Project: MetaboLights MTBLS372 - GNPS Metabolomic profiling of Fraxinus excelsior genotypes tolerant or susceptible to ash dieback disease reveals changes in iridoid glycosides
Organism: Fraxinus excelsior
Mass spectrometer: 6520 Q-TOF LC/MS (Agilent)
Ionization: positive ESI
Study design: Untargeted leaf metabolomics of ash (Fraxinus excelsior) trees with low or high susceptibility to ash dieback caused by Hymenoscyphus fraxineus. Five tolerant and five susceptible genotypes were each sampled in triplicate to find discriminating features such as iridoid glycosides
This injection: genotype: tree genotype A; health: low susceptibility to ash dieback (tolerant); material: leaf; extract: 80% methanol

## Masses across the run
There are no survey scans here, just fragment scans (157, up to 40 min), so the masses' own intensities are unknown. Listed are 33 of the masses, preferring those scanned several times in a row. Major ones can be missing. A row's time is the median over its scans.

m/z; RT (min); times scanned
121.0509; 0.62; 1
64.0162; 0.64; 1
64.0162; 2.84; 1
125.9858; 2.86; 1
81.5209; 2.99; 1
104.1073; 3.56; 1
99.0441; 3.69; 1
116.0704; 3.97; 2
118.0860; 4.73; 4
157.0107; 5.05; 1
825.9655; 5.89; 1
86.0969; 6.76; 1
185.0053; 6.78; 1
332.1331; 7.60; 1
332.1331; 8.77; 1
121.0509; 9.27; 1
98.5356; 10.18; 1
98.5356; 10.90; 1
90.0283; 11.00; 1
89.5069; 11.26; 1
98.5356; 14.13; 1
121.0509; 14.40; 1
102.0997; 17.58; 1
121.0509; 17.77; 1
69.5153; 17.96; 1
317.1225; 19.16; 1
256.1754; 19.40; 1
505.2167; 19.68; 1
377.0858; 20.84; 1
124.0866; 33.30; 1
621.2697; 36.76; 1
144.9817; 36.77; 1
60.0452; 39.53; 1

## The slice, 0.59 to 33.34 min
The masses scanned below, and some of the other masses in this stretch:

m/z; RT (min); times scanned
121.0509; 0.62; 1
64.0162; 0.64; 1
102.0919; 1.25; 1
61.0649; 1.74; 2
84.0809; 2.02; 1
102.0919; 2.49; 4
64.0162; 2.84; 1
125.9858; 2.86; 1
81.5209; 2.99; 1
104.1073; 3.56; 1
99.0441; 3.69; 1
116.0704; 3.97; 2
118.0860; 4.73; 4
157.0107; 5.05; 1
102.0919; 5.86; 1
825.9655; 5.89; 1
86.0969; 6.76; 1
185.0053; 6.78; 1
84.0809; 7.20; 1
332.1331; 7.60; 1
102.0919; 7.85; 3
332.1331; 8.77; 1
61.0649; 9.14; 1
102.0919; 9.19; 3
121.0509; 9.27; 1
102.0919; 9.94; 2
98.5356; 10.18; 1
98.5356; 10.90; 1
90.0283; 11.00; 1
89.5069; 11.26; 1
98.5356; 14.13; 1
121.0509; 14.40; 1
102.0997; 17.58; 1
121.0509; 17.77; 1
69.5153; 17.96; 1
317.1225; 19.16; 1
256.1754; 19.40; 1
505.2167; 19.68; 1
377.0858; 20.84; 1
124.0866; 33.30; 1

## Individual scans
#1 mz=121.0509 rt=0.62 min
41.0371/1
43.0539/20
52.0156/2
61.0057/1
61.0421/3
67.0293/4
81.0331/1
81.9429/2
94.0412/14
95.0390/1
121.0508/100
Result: Ion formula probably C5H5N4+. This spectrum alone may not be enough to confirm it.

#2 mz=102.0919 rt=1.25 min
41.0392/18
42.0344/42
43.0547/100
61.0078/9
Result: Ion formula probably C5H12NO+.
Peaks: 43.0547 = C3H7+ loss of C2H5NO; 42.0344 = C2H4N+ loss of C3H8O; 41.0392 = C3H5+ loss of C2H7NO

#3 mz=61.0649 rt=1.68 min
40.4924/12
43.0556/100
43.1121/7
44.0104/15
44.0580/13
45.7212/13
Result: Ion formula probably C3H9O+. This scan alone may not settle the call.

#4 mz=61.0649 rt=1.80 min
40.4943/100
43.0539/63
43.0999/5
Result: Ion formula C3H9O+; adduct and structure open. This scan alone may not settle the call.

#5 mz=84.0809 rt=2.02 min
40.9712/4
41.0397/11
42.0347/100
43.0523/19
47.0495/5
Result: Ion formula probably C5H10N+. Another ion of the same compound would help confirm this.
Peaks: 42.0347 = C2H4N+ loss of C3H6

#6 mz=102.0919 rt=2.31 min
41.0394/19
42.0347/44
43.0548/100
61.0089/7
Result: Ion formula probably C5H12NO+.
Peaks: 43.0548 = C3H7+ loss of C2H5NO; 42.0347 = C2H4N+ loss of C3H8O; 41.0394 = C3H5+ loss of C2H7NO

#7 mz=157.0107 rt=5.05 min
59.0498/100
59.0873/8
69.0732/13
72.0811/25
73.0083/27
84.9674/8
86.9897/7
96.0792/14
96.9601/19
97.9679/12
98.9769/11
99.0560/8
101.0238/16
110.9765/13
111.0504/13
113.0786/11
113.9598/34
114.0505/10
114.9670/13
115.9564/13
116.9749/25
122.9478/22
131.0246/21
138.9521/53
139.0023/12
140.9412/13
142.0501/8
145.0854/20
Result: No confident formula. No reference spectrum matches.

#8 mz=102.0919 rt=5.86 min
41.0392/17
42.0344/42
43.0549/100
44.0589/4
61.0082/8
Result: Ion formula probably C5H12NO+.
Peaks: 43.0549 = C3H7+ loss of C2H5NO; 42.0344 = C2H4N+ loss of C3H8O; 41.0392 = C3H5+ loss of C2H7NO

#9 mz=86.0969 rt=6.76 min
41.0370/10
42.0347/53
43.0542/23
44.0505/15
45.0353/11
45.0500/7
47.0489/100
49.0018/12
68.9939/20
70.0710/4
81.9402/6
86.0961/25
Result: Ion formula probably C5H12N+. This spectrum alone may not be enough to confirm it. Much of the strong signal is not assigned to this ion.

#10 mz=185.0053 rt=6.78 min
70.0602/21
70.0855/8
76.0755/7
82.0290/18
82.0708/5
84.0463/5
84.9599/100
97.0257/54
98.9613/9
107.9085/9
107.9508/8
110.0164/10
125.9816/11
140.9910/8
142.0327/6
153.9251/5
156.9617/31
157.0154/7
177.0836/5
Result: Ion formula probably C5H6NaO6+. Another ion of the same compound would help confirm this. Much of the strong signal is not assigned to this ion.

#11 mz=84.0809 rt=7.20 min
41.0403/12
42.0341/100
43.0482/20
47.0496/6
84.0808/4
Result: Ion formula probably C5H10N+. Another ion of the same compound would help confirm this.
Peaks: 84.0808 = C5H10N+ (precursor); 42.0341 = C2H4N+ loss of C3H6

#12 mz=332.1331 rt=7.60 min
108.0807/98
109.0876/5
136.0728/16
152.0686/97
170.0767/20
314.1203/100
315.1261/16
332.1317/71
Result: Mass differences fit H2O to 314.1203, C6H12O6 to 152.0686. Fragments with one fitting formula: 108.0807 C7H10N+. Candidate ion formulas, none certain: C12H23NNaO8+, score 0.27. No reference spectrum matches.

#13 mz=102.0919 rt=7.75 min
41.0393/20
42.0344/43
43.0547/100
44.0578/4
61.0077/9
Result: Ion formula probably C5H12NO+.
Peaks: 43.0547 = C3H7+ loss of C2H5NO; 42.0344 = C2H4N+ loss of C3H8O; 41.0393 = C3H5+ loss of C2H7NO

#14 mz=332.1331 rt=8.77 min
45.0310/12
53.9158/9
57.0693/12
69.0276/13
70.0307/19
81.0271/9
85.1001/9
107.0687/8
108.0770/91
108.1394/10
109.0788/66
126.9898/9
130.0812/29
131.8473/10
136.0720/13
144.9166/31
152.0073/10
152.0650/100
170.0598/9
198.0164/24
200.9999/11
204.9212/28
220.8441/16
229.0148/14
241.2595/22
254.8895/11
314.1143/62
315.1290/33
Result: Fragments with one fitting formula: 107.0687 C4H11O3+, 85.1001 C6H13+, 57.0693 C4H9+. No confident formula. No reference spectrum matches.

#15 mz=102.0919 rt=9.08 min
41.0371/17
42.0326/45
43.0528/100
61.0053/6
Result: Ion formula C5H12NO+; adduct and structure open. Another ion of the same compound would help confirm this.

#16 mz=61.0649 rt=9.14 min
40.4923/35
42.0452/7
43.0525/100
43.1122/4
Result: Ion formula probably C3H9O+. This scan alone may not settle the call.

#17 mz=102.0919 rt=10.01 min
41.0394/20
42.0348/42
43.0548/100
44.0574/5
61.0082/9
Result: Ion formula probably C5H12NO+.
Peaks: 43.0548 = C3H7+ loss of C2H5NO; 42.0348 = C2H4N+ loss of C3H8O; 41.0394 = C3H5+ loss of C2H7NO

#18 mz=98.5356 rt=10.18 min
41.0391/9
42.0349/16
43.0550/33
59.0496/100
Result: No confident formula. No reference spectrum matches.

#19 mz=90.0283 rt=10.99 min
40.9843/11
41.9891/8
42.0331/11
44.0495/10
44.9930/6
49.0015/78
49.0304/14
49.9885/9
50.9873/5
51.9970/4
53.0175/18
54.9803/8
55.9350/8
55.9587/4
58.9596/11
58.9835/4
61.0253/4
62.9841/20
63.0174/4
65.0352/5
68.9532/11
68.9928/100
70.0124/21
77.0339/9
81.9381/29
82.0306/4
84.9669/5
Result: No confident formula. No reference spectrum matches.

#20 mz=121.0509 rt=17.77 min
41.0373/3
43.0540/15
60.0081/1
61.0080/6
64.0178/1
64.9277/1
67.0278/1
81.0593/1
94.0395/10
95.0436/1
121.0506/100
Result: Ion formula C5H5N4+; adduct and structure open.

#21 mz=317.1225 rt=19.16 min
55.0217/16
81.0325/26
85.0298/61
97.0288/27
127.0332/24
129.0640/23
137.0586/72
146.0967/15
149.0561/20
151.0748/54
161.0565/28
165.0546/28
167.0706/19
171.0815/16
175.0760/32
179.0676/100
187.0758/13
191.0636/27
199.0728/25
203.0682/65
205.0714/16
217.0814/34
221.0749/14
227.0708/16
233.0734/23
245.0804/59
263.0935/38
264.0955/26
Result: Mass differences fit C6H12O6 to 137.0586. Fragments with one fitting formula: 146.0967 C10H12N+, 97.0288 C5H5O2+. No confident formula. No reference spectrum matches.

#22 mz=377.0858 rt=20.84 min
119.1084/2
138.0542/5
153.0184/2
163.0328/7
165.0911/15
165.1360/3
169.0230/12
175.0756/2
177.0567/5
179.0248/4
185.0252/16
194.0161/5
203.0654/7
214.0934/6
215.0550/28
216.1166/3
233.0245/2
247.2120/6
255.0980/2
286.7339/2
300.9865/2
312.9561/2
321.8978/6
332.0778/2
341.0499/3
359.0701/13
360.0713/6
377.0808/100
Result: Tentatively Chlorogenic Acid, O=C(C=Cc1ccc(O)c(O)c1)OC1CC(O)(C(=O)O)CC(O)C1O or a related isomer (C16H18O9, [M+Na]+).

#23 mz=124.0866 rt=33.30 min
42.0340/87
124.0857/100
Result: Likely formula C6H9N3 ([M+H]+, ion C6H10N3+).
Peaks: 124.0857 = C6H10N3+ (precursor); 42.0340 = C2H4N+ loss of C4H6N2
Candidates for C6H9N3 [M+H]+, with the chance of each: 2,4,6-trimethyl-1,3,5-triazine, Cc1nc(C)nc(C)n1 0.18; something else 0.82

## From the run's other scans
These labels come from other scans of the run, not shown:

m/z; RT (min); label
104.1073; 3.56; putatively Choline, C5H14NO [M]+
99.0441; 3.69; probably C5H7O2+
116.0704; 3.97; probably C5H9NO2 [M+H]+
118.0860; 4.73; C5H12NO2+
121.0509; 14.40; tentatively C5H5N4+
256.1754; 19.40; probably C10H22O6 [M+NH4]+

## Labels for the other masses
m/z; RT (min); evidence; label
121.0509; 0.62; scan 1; tentatively C5H5N4+
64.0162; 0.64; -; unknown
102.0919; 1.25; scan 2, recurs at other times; tentatively C5H12NO+ (perhaps background, or a peak's tail)
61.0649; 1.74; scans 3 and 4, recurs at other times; tentatively C3H9O+ (perhaps background, or a peak's tail)
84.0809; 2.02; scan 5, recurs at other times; tentatively C5H10N+ (perhaps background, or a peak's tail)
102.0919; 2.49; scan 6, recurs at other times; tentatively C5H12NO+ (perhaps background, or a peak's tail)
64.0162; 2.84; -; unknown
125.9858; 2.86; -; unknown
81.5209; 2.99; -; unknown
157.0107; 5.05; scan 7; unknown
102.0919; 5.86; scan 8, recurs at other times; tentatively C5H12NO+ (perhaps background, or a peak's tail)
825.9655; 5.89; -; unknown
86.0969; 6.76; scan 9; tentatively C5H12N+ (the spectrum may be mixed)
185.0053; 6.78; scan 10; tentatively C5H6NaO6+ (the spectrum may be mixed)
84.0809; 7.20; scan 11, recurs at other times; tentatively C5H10N+ (perhaps background, or a peak's tail)
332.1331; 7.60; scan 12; unknown
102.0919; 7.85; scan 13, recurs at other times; tentatively C5H12NO+ (perhaps background, or a peak's tail)
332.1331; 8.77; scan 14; unknown
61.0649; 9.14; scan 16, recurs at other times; tentatively C3H9O+ (perhaps background, or a peak's tail)
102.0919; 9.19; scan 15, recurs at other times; probably C5H12NO+ (perhaps background, or a peak's tail)
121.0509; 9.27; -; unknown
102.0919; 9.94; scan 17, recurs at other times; tentatively C5H12NO+ (perhaps background, or a peak's tail)
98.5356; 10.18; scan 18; unknown
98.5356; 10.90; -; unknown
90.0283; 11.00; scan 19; unknown
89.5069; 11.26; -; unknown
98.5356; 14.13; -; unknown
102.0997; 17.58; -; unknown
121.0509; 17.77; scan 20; probably C5H5N4+
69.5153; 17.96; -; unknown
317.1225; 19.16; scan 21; unknown
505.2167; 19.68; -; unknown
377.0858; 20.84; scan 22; tentatively Chlorogenic Acid or an isomer, C16H18O9 [M+Na]+
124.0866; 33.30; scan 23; probably C6H9N3 [M+H]+